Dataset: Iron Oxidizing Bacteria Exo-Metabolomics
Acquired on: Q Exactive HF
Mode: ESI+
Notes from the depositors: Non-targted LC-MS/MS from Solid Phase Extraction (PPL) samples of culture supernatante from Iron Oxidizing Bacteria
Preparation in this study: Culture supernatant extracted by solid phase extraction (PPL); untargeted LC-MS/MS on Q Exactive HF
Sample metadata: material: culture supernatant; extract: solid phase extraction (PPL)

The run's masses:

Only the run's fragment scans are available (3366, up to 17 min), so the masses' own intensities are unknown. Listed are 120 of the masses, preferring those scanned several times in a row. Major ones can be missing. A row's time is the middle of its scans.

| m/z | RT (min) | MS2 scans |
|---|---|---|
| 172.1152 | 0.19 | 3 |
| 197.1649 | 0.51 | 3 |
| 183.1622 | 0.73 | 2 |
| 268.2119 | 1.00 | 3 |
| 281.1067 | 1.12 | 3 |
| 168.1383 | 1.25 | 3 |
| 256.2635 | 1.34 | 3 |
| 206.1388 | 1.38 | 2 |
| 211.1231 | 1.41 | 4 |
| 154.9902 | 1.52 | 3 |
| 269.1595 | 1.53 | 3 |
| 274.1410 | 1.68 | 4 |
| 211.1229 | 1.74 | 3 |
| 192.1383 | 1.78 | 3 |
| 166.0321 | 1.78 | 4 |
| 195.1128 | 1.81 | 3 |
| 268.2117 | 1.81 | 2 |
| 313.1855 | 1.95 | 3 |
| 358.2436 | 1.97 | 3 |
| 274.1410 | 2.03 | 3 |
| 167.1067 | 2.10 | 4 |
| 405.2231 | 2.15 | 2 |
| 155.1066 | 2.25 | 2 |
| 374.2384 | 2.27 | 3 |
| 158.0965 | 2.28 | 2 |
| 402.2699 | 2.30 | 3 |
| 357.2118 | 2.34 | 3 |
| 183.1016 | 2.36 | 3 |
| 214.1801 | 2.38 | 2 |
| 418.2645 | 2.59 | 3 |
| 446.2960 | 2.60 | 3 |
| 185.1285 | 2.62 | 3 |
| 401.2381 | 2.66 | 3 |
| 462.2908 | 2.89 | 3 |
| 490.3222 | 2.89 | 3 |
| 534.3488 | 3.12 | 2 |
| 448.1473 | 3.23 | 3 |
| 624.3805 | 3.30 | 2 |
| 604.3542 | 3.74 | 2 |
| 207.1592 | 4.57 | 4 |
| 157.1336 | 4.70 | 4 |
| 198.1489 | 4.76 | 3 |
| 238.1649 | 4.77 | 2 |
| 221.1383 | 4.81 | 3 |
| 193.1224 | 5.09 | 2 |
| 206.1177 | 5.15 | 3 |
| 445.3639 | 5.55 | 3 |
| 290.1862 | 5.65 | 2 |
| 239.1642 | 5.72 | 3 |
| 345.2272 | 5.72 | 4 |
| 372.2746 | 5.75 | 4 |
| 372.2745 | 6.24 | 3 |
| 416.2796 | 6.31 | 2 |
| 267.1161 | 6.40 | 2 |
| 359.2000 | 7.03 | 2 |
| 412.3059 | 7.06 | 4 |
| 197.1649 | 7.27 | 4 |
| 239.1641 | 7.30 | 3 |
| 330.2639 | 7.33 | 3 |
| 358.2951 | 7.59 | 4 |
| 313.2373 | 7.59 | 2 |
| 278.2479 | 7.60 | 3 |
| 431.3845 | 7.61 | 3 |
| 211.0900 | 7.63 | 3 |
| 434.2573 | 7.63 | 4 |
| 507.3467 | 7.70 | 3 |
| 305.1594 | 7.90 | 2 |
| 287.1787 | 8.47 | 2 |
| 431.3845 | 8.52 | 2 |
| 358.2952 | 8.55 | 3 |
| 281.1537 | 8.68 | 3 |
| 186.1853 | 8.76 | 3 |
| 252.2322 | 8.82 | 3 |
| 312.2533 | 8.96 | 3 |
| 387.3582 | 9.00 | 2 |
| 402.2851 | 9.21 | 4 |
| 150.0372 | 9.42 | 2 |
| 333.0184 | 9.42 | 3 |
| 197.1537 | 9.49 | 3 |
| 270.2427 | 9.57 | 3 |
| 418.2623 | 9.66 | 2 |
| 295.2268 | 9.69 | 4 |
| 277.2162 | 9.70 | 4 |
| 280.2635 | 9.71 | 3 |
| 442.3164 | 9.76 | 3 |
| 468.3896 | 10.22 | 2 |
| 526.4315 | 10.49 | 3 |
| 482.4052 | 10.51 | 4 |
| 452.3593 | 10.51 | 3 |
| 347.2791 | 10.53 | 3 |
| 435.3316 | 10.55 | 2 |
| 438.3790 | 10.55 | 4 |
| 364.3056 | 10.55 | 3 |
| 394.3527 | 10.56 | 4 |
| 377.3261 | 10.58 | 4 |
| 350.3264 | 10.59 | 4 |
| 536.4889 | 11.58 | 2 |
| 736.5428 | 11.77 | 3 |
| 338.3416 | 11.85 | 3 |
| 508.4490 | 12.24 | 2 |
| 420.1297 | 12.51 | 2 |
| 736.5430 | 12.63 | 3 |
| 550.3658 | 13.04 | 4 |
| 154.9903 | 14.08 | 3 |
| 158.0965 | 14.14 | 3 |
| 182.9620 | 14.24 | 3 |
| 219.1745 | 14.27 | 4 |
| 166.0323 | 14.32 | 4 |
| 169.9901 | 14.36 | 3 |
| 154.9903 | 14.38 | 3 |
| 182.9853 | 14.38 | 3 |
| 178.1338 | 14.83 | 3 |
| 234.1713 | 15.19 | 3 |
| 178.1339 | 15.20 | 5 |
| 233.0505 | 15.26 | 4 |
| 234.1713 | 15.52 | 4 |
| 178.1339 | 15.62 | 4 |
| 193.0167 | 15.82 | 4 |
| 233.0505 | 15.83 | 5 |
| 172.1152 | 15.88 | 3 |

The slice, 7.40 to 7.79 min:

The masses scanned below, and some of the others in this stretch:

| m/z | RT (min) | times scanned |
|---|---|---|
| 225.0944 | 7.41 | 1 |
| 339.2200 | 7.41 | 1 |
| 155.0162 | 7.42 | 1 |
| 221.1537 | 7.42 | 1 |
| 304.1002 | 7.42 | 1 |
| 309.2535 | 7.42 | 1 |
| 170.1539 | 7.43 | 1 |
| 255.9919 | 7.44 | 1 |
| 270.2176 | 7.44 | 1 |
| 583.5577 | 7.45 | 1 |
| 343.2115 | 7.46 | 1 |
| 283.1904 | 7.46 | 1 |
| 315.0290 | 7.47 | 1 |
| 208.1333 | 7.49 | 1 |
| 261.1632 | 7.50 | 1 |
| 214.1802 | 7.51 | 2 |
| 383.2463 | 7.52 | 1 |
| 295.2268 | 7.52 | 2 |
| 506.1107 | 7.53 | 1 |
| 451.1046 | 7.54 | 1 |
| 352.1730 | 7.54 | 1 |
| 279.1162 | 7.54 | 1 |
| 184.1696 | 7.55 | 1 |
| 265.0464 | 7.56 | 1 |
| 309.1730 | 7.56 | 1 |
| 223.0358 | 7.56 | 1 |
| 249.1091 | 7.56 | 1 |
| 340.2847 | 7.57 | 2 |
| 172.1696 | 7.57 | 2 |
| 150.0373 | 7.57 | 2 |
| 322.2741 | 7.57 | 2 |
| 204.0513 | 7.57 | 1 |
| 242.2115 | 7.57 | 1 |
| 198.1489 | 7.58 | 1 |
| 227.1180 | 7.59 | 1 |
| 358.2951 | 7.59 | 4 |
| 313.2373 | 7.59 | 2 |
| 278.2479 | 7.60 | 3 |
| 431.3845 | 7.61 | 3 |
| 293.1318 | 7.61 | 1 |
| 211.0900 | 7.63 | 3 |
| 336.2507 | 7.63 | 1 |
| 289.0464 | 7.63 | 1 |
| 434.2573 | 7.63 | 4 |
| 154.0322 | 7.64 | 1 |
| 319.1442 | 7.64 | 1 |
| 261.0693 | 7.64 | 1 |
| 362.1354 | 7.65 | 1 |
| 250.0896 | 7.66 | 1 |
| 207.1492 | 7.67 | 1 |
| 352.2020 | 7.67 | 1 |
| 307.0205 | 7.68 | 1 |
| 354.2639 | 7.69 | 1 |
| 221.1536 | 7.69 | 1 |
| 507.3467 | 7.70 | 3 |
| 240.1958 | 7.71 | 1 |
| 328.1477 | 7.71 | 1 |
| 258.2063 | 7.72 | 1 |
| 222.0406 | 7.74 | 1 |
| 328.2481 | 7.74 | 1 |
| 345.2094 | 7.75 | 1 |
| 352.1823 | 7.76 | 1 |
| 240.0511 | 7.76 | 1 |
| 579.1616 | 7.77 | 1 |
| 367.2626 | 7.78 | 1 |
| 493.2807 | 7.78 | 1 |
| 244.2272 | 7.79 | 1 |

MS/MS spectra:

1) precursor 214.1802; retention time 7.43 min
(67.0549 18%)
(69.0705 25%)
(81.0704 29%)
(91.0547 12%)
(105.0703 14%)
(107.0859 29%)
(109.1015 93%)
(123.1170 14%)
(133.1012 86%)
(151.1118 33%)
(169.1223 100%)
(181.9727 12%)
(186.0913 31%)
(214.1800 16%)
Ion formula probably C12H24NO2+.
Peaks:
  214.1800: C12H24NO2+ precursor
  169.1223: C10H17O2+ (loss of C2H7N)
  151.1118: C10H15O+
  133.1012: C10H13+
  123.1170: C9H15+ (loss of C3H9NO2)
  109.1015: C8H13+ (loss of C4H11NO2)
  107.0859: C8H11+
  105.0703: C8H9+
  91.0547: C7H7+
  81.0704: C6H9+ (loss of C6H15NO2)
  69.0705: C5H9+ (loss of C7H15NO2)
  67.0549: C5H7+ (loss of C7H17NO2)

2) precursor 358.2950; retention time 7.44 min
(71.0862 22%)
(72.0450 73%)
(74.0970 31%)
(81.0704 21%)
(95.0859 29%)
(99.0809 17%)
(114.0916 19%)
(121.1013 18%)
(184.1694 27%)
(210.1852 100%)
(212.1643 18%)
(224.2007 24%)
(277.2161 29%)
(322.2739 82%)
The ion is C20H40NO4+.
Peaks:
  277.2161: C18H29O2+
  224.2007: C14H26NO+ (loss of C6H14O3)
  212.1643: C12H22NO2+ (loss of C8H18O2)
  210.1852: C13H24NO+ (loss of C7H16O3)
  184.1694: C11H22NO+ (loss of C9H18O3)
  121.1013: C9H13+
  114.0916: C6H12NO+
  99.0809: C6H11O+
  95.0859: C7H11+
  81.0704: C6H9+
  74.0970: C4H12N+
  72.0450: C3H6NO+
  71.0862: C5H11+

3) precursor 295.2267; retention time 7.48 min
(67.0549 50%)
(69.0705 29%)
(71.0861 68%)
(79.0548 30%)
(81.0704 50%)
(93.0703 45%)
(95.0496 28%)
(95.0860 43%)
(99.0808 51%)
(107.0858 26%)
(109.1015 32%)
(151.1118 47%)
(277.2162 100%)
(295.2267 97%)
The ion is C18H31O3+.
Peaks:
  295.2267: C18H31O3+ precursor
  277.2162: C18H29O2+ (loss of H2O)
  151.1118: C10H15O+ (loss of C8H16O2)
  109.1015: C8H13+ (loss of C10H18O3)
  107.0858: C8H11+ (loss of C10H20O3)
  99.0808: C6H11O+ (loss of C12H20O2)
  95.0860: C7H11+
  95.0496: C6H7O+
  93.0703: C7H9+
  81.0704: C6H9+
  79.0548: C6H7+
  71.0861: C5H11+
  69.0705: C5H9+
  67.0549: C5H7+

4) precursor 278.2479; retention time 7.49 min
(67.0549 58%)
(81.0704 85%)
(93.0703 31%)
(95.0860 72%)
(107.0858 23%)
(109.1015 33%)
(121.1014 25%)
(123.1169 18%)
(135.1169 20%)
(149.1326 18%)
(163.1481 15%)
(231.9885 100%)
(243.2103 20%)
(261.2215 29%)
The ion is C18H32NO+.
Peaks:
  261.2215: C18H29O+ (loss of NH3)
  163.1481: C12H19+ (loss of C6H13NO)
  149.1326: C11H17+ (loss of C7H15NO)
  135.1169: C10H15+ (loss of C8H17NO)
  123.1169: C9H15+ (loss of C9H17NO)
  121.1014: C9H13+ (loss of C9H19NO)
  109.1015: C8H13+ (loss of C10H19NO)
  107.0858: C8H11+ (loss of C10H21NO)
  95.0860: C7H11+ (loss of C11H21NO)
  93.0703: C7H9+ (loss of C11H23NO)
  81.0704: C6H9+ (loss of C12H23NO)
  67.0549: C5H7+

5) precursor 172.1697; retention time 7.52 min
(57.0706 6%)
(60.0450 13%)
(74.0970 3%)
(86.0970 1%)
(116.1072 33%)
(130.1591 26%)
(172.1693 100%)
Likely N,N-Dibutylacetamide, CCCCN(CCCC)C(C)=O (C10H21NO, [M+H]+).
Peaks:
  172.1693: C10H22NO+ precursor
  130.1591: C8H20N+ (loss of C2H2O)
  116.1072: C6H14NO+ (*N(CCCC)C(C)=O)
  74.0970: C4H12N+ (loss of C6H10O)
  60.0450: C2H6NO+ (loss of C8H16)
  57.0706: C4H9+ (*CCCC)
Ranked candidates for C10H21NO [M+H]+:
  N,N-Dibutylacetamide, CCCCN(CCCC)C(C)=O: 71%
  not listed: 29%

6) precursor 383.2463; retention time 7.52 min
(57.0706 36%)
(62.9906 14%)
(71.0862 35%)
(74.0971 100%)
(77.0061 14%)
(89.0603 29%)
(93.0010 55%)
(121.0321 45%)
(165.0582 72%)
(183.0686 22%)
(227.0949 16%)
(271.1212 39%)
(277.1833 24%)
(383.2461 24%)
By mass alone: 89.0603 C4H9O2+, 74.0971 C4H12N+, 71.0862 C5H11+. Possible markers: 89.0603 (polyethylene glycol unit). No formula scored well. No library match.

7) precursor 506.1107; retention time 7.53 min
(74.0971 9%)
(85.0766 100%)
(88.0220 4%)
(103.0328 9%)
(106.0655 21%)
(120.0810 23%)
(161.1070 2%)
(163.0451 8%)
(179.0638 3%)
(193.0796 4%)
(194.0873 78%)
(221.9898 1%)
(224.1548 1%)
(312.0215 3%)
By mass alone: 120.0810 C8H10N+, 106.0655 C7H8N+, 85.0766 C4H9N2+, 74.0971 C4H12N+. Possible markers: 120.0810 (phenylalanine immonium). No formula scored well. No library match.

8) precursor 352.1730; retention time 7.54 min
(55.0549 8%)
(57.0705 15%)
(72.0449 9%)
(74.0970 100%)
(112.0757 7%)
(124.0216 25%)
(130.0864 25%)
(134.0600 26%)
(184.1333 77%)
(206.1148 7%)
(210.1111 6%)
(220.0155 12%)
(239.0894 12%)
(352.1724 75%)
By mass alone: 134.0600 C8H8NO+, 130.0864 C6H12NO2+, 112.0757 C6H10NO+, 74.0970 C4H12N+, 72.0449 C3H6NO+, 57.0705 C4H9+. Candidate ion formulas, none certain: C16H27NNaO6+ 0.10. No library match.

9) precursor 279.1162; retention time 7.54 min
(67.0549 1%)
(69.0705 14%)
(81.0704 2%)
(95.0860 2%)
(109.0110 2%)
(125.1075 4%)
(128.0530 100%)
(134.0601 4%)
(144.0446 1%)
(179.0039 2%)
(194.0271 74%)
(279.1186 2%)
C14H19N2O2S+; most likely C14H18N2O2S as [M+H]+. No structure assigned.
Peaks:
  279.1186: C14H19N2O2S+ precursor
  194.0271: C9H8NO2S+ (loss of C5H11N)
  134.0601: C8H8NO+ (loss of C6H11NOS)
  128.0530: C6H10NS+ (loss of C8H9NO2)
  69.0705: C5H9+
Ranked candidates for C14H18N2O2S [M+H]+:
  CN(C(=S)N1CCCCC1)c1ccc(C(=O)O)cc1 (in silico): 11%
  not listed: 89%

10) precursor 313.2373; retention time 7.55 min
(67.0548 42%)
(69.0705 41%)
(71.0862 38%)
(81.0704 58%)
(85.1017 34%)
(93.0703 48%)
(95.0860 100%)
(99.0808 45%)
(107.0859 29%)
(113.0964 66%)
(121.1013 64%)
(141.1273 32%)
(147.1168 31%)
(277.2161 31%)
The ion is C18H33O4+.
Peaks:
  277.2161: C18H29O2+ (loss of 2 H2O)
  147.1168: C11H15+
  141.1273: C9H17O+ (loss of C9H16O3)
  121.1013: C9H13+ (loss of C9H20O4)
  113.0964: C7H13O+
  107.0859: C8H11+
  99.0808: C6H11O+
  95.0860: C7H11+
  93.0703: C7H9+
  85.1017: C6H13+
  81.0704: C6H9+
  71.0862: C5H11+
  69.0705: C5H9+
  67.0548: C5H7+

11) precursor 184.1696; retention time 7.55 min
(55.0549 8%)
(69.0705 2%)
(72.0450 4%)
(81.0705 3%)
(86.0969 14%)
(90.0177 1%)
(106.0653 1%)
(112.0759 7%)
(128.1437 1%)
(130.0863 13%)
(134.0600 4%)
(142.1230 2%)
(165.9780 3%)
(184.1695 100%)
C11H22NO+; most likely C11H21NO as [M+H]+. No structure assigned.
Peaks:
  184.1695: C11H22NO+ precursor
  142.1230: C8H16NO+ (loss of C3H6)
  128.1437: C8H18N+ (loss of C3H4O)
  112.0759: C6H10NO+ (loss of C5H12)
  86.0969: C5H12N+ (loss of C6H10O)
  81.0705: C6H9+ (loss of C5H13NO)
  72.0450: C3H6NO+ (loss of C8H16)
  69.0705: C5H9+ (loss of C6H13NO)
  55.0549: C4H7+ (loss of C7H15NO)

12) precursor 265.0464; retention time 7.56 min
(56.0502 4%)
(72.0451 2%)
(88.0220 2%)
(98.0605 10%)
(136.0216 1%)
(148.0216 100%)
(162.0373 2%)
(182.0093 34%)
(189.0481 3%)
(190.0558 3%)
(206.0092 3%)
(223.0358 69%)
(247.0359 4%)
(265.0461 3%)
C12H13N2OS2+; most likely C12H12N2OS2 as [M+H]+. No structure assigned.
Peaks:
  265.0461: C12H13N2OS2+ precursor
  247.0359: C12H11N2S2+ (loss of H2O)
  223.0358: C10H11N2S2+ (loss of C2H2O)
  182.0093: C8H8NS2+ (loss of C4H5NO)
  148.0216: C8H6NS+ (loss of C4H7NOS)
  98.0605: C5H8NO+ (loss of C7H5NS2)

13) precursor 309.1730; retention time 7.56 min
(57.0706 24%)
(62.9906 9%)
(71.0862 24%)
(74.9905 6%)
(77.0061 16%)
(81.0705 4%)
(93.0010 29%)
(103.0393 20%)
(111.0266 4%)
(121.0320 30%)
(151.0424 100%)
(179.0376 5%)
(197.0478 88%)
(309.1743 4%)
Candidate ion formulas, none certain: C14H29O5S+ 0.81; C17H26ClN2O+ 0.17. If right, neutral C14H28O5S, [M+H]+. Under C14H29O5S+: peaks explained: 197.0478 C6H13O5S+, 179.0376 C6H11O4S+, 151.0424 C5H11O3S+, 121.0320 C4H9O2S+, 111.0266 C6H7S+, 103.0393 C4H7O3+, 93.0010 C2H5O2S+, 81.0705 C6H9+, 77.0061 C2H5OS+, 74.9905 C2H3OS+, 71.0862 C5H11+, 62.9906 CH3OS+, 57.0706 C4H9+. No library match.

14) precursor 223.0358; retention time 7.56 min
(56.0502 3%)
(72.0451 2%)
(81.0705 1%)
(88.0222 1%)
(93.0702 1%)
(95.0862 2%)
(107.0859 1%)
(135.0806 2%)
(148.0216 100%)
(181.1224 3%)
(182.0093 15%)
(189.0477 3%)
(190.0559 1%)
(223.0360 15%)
The ion is C10H11N2S2+. Class: Benzothiazoles.
Peaks:
  223.0360: C10H11N2S2+ precursor
  182.0093: C8H8NS2+ (loss of C2H3N)
  148.0216: C8H6NS+ (loss of C2H5NS)

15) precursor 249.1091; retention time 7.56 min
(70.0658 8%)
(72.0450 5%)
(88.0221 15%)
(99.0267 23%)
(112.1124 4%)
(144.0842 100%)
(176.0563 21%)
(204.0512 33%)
Losses from the precursor: C2H7N to 204.0512. Candidate ion formulas, none certain: C10H21N2OS2+ 0.62. If right, neutral C10H20N2OS2, [M+H]+. Under C10H21N2OS2+: assigned ions: 204.0512 C8H14NOS2+, 176.0563 C7H14NS2+, 144.0842 C7H14NS+, 99.0267 C5H7S+, 88.0221 C3H6NS+, 72.0450 C3H6NO+, 70.0658 C4H8N+. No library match.

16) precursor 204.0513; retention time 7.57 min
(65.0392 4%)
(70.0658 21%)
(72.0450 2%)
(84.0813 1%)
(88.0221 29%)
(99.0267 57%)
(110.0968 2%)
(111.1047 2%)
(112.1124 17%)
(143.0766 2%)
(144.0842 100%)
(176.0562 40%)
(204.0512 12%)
The ion is best explained as C8H14NOS2+.
Peaks:
  204.0512: C8H14NOS2+ precursor
  176.0562: C7H14NS2+ (loss of CO)
  144.0842: C7H14NS+ (loss of COS)
  112.1124: C7H14N+ (loss of COS2)
  99.0267: C5H7S+ (loss of C3H7NOS)
  88.0221: C3H6NS+ (loss of C5H8OS)
  70.0658: C4H8N+ (loss of C4H6OS2)
  65.0392: C5H5+ (loss of C3H9NOS2)

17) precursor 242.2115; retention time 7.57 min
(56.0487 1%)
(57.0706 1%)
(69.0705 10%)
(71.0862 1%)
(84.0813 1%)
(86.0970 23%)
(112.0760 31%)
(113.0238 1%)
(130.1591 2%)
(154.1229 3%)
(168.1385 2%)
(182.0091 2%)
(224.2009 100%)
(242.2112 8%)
C14H28NO2+; most likely C14H27NO2 as [M+H]+. No structure assigned.
Peaks:
  242.2112: C14H28NO2+ precursor
  224.2009: C14H26NO+ (loss of H2O)
  112.0760: C6H10NO+ (loss of C8H18O)
  86.0970: C5H12N+ (loss of C9H16O2)
  69.0705: C5H9+ (loss of C9H19NO2)

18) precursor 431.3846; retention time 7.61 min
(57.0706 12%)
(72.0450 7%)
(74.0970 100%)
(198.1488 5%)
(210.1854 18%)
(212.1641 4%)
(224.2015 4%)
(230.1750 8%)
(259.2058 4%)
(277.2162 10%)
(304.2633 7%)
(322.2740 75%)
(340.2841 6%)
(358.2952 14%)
By mass alone: 74.0970 C4H12N+, 72.0450 C3H6NO+. Candidate ion formulas, none certain: C24H51N2O4+ 0.35. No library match.

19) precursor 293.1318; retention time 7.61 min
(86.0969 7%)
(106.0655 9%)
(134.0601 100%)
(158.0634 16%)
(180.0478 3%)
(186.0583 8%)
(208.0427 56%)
C15H21N2O2S+; most likely C15H20N2O2S as [M+H]+. No structure assigned.
Peaks:
  208.0427: C10H10NO2S+ (loss of C5H11N)
  186.0583: C8H12NO2S+ (loss of C7H9N)
  158.0634: C7H12NOS+ (loss of C8H9NO)
  134.0601: C8H8NO+ (loss of C7H13NOS)
  106.0655: C7H8N+ (loss of C8H13NO2S)
  86.0969: C5H12N+
Ranked candidates for C15H20N2O2S [M+H]+:
  CN(C(=O)SCC(=O)N1CCCCC1)c1ccccc1 (in silico): 11%
  not listed: 89%

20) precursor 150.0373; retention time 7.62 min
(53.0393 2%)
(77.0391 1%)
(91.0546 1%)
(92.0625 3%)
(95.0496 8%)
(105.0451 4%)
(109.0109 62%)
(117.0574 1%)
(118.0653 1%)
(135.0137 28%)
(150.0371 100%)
The ion is C8H8NS+.
Peaks:
  150.0371: C8H8NS+ precursor
  135.0137: C7H5NS+•
  109.0109: C6H5S+ (loss of C2H3N)

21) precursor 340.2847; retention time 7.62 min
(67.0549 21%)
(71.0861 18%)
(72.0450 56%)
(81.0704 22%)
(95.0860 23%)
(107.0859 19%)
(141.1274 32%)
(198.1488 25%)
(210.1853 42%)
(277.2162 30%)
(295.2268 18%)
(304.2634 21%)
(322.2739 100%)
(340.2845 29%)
The ion is C20H38NO3+.
Peaks:
  340.2845: C20H38NO3+ precursor
  304.2634: C20H34NO+ (loss of 2 H2O)
  295.2268: C18H31O3+ (loss of C2H7N)
  277.2162: C18H29O2+
  210.1853: C13H24NO+ (loss of C7H14O2)
  198.1488: C11H20NO2+ (loss of C9H18O)
  141.1274: C9H17O+ (loss of C11H21NO2)
  107.0859: C8H11+
  95.0860: C7H11+
  81.0704: C6H9+
  72.0450: C3H6NO+
  71.0861: C5H11+
  67.0549: C5H7+

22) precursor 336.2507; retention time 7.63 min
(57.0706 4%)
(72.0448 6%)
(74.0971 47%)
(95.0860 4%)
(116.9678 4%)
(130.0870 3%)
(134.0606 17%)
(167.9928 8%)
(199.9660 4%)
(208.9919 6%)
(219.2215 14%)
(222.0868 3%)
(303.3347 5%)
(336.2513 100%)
By mass alone: 130.0870 C6H12NO2+, 95.0860 C7H11+, 74.0971 C4H12N+, 72.0448 C3H6NO+. No formula scored well. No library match.

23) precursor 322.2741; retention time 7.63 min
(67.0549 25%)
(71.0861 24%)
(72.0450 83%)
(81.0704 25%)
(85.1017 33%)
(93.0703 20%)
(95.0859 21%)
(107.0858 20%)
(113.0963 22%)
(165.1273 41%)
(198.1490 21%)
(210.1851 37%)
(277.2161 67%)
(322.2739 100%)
The ion is C20H36NO2+.
Peaks:
  322.2739: C20H36NO2+ precursor
  277.2161: C18H29O2+ (loss of C2H7N)
  210.1851: C13H24NO+ (loss of C7H12O)
  198.1490: C11H20NO2+ (loss of C9H16)
  165.1273: C11H17O+ (loss of C9H19NO)
  113.0963: C7H13O+
  107.0858: C8H11+
  95.0859: C7H11+
  93.0703: C7H9+
  85.1017: C6H13+
  81.0704: C6H9+
  72.0450: C3H6NO+
  71.0861: C5H11+
  67.0549: C5H7+

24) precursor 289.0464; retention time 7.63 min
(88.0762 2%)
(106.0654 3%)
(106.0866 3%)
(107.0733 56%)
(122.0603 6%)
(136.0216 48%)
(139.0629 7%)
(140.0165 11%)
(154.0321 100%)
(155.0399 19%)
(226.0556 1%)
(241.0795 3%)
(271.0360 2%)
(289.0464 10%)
C14H13N2OS2+; most likely C14H12N2OS2 as [M+H]+. No structure assigned. Class: Benzothiazoles.
Peaks:
  289.0464: C14H13N2OS2+ precursor
  155.0399: C7H9NOS+•
  154.0321: C7H8NOS+ (loss of C7H5NS)
  140.0165: C6H6NOS+ (loss of C8H7NS)
  136.0216: C7H6NS+ (loss of C7H7NOS)
  122.0603: C7H8NO+ (loss of C7H5NS2)
  107.0733: C7H9N+•

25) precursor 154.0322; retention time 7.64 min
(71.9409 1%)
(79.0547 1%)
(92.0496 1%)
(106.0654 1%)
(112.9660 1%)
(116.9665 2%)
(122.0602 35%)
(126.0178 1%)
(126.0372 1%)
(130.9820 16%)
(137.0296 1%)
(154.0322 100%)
The ion is C7H8NOS+.
Peaks:
  154.0322: C7H8NOS+ precursor
  122.0602: C7H8NO+ (loss of S)

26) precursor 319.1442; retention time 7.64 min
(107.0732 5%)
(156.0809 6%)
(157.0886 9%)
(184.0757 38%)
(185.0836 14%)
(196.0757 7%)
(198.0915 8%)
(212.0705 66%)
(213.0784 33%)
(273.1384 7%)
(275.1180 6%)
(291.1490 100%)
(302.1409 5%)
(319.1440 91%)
Losses from the precursor: CO to 291.1490. By mass alone: 156.0809 C11H10N+. No formula scored well. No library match.

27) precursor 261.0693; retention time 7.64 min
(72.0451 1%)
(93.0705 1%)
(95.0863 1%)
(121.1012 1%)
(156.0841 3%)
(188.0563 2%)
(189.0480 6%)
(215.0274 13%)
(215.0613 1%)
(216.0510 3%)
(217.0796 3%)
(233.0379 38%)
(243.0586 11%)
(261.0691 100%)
C13H13N2O2S+; most likely C13H12N2O2S as [M+H]+. No structure assigned.
Peaks:
  261.0691: C13H13N2O2S+ precursor
  243.0586: C13H11N2OS+ (loss of H2O)
  233.0379: C11H9N2O2S+ (loss of C2H4)
  217.0796: C12H13N2S+ (loss of CO2)
  215.0274: C11H7N2OS+ (loss of C2H6O)
  189.0480: C10H9N2S+ (loss of C3H4O2)

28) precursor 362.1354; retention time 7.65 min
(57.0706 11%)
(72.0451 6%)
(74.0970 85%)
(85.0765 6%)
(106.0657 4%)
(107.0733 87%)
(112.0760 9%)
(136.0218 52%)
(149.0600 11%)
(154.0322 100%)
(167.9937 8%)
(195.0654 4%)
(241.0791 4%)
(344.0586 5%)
Candidate ion formulas, none certain: C18H24N3OS2+ 0.61. If right, neutral C18H23N3OS2, [M+H]+. Under C18H24N3OS2+: peaks explained: 167.9937 C7H6NS2+, 154.0322 C7H8NOS+, 136.0218 C7H6NS+, 112.0760 C6H10NO+, 85.0765 C4H9N2+, 74.0970 C4H12N+, 72.0451 C3H6NO+, 57.0706 C4H9+. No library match.

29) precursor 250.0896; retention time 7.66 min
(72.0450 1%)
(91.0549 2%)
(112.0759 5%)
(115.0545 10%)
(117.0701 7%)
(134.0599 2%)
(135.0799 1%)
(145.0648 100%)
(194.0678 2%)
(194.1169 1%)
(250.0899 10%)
Ion formula probably C13H16NO2S+.
Peaks:
  250.0899: C13H16NO2S+ precursor
  145.0648: C10H9O+ (loss of C3H7NOS)
  117.0701: C9H9+ (loss of C4H7NO2S)
  115.0545: C9H7+ (loss of C4H9NO2S)
  112.0759: C6H10NO+ (loss of C7H6OS)

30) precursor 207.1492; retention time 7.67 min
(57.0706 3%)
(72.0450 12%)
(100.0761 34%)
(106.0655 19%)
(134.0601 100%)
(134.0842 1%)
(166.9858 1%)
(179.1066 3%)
C12H19N2O+; most likely C12H18N2O as [M+H]+. No structure assigned. Class: Benzene and substituted derivatives.
Peaks:
  134.0601: C8H8NO+ (loss of C4H11N)
  106.0655: C7H8N+ (loss of C5H11NO)
  100.0761: C5H10NO+ (loss of C7H9N)
  72.0450: C3H6NO+ (loss of C9H13N)

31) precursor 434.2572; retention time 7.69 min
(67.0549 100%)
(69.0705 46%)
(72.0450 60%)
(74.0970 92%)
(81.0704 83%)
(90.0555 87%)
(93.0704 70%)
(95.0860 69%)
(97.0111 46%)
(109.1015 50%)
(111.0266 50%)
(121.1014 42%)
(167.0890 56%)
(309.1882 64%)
Ion formula probably C21H40NO6S+.
Peaks:
  309.1882: C18H29O2S+
  167.0890: C10H15S+
  121.1014: C9H13+
  111.0266: C6H7S+
  109.1015: C8H13+
  97.0111: C5H5S+
  95.0860: C7H11+
  93.0704: C7H9+
  90.0555: C3H8NO2+
  81.0704: C6H9+
  74.0970: C4H12N+
  72.0450: C3H6NO+
  69.0705: C5H9+
  67.0549: C5H7+

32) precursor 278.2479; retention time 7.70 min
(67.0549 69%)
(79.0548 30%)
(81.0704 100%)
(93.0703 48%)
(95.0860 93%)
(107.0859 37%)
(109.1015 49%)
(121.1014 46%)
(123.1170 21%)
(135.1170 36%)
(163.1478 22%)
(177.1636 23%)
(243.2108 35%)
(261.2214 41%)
The ion is C18H32NO+.
Peaks:
  261.2214: C18H29O+ (loss of NH3)
  243.2108: C18H27+ (loss of H2O + NH3)
  177.1636: C13H21+ (loss of C5H11NO)
  163.1478: C12H19+ (loss of C6H13NO)
  135.1170: C10H15+ (loss of C8H17NO)
  123.1170: C9H15+ (loss of C9H17NO)
  121.1014: C9H13+ (loss of C9H19NO)
  109.1015: C8H13+ (loss of C10H19NO)
  107.0859: C8H11+ (loss of C10H21NO)
  95.0860: C7H11+ (loss of C11H21NO)
  93.0703: C7H9+ (loss of C11H23NO)
  81.0704: C6H9+ (loss of C12H23NO)
  79.0548: C6H7+ (loss of C12H25NO)
  67.0549: C5H7+

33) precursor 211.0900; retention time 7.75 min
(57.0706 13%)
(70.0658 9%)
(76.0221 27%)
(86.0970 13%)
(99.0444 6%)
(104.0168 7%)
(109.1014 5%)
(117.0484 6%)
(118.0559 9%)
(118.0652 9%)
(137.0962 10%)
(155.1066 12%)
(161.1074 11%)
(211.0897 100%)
The ion is C10H15N2OS+.
Peaks:
  211.0897: C10H15N2OS+ precursor
  161.1074: C10H13N2+ (loss of H2OS)
  137.0962: C9H13O+ (loss of CH2N2S)
  118.0652: C8H8N+ (loss of C2H7NOS)
  117.0484: C4H9N2S+ (loss of C6H6O)
  109.1014: C8H13+ (loss of C2H2N2OS)
  104.0168: C3H6NOS+ (loss of C7H9N)
  86.0970: C5H12N+ (loss of C5H3NOS)
  76.0221: C2H6NS+ (loss of C8H9NO)
  70.0658: C4H8N+ (loss of C6H7NOS)
  57.0706: C4H9+ (loss of C6H6N2OS)

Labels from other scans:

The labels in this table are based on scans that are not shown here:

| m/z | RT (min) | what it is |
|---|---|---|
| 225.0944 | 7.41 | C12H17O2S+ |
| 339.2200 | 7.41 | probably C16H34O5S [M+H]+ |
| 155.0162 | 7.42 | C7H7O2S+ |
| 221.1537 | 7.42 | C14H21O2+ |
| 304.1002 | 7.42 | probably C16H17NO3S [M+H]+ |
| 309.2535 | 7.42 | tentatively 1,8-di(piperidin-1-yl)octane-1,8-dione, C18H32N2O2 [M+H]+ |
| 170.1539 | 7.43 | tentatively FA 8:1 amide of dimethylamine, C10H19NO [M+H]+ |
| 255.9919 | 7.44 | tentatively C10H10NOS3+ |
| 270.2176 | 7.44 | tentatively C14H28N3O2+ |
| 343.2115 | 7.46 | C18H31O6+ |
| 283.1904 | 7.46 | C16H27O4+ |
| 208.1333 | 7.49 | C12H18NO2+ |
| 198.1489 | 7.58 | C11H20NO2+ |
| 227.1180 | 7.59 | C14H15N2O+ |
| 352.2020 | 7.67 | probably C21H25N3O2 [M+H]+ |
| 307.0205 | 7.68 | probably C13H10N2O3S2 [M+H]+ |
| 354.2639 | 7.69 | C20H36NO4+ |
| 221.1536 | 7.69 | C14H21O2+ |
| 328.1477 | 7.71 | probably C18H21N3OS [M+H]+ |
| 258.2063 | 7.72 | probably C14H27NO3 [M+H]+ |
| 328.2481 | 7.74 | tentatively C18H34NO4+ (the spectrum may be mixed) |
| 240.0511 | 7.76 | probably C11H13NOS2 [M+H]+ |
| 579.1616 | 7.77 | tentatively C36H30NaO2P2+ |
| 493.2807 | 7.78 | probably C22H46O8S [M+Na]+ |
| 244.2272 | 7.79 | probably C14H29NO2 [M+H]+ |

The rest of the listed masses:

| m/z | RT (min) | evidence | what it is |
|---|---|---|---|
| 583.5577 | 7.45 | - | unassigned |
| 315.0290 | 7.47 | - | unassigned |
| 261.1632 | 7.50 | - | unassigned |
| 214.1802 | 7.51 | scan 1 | tentatively C12H24NO2+ |
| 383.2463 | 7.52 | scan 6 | unassigned |
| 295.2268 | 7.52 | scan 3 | C18H31O3+ |
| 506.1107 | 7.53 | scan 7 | unassigned |
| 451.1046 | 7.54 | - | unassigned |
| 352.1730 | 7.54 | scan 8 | unassigned |
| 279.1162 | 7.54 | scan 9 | probably C14H18N2O2S [M+H]+ |
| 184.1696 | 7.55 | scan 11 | probably C11H21NO [M+H]+ |
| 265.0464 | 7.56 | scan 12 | probably C12H12N2OS2 [M+H]+ |
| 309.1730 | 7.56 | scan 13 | unassigned |
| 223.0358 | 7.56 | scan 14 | C10H11N2S2+ |
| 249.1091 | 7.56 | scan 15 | unassigned |
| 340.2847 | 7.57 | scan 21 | C20H38NO3+ |
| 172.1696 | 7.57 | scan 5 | likely N,N-Dibutylacetamide, C10H21NO [M+H]+, usually a lab contaminant |
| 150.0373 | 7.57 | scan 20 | C8H8NS+ |
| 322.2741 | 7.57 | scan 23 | C20H36NO2+ |
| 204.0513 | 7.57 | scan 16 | C8H14NOS2+ |
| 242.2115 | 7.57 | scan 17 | probably C14H27NO2 [M+H]+ |
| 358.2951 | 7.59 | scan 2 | C20H40NO4+ |
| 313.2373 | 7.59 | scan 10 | C18H33O4+ |
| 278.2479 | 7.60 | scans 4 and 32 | C18H32NO+ |
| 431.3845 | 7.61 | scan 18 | unassigned |
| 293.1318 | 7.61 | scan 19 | probably C15H20N2O2S [M+H]+ |
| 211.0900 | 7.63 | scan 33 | C10H15N2OS+ |
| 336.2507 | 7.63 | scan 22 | unassigned |
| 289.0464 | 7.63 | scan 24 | probably C14H12N2OS2 [M+H]+ |
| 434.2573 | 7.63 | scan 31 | tentatively C21H40NO6S+ |
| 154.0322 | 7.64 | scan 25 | C7H8NOS+ |
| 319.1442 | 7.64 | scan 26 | unassigned |
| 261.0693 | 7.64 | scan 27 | probably C13H12N2O2S [M+H]+ |
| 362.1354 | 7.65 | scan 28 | unassigned |
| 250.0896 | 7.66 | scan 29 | tentatively C13H16NO2S+ |
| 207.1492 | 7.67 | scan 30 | probably C12H18N2O [M+H]+ |
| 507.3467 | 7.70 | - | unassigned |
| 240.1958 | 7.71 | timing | probably [M+H-H2O]+ of the molecule that gives 258.2063 (C14H27NO3) |
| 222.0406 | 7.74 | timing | probably [M+H-H2O]+ of the molecule that gives 240.0511 (C11H13NOS2) |
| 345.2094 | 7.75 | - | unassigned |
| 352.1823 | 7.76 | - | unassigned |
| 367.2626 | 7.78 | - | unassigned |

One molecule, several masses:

- At 7.72 min, 2 masses probably come from one molecule, C14H27NO3: 258.2063 [M+H]+ and 240.1958 [M+H-H2O]+.
- At 7.76 min, 2 masses probably come from one molecule, C11H13NOS2: 240.0511 [M+H]+ and 222.0406 [M+H-H2O]+.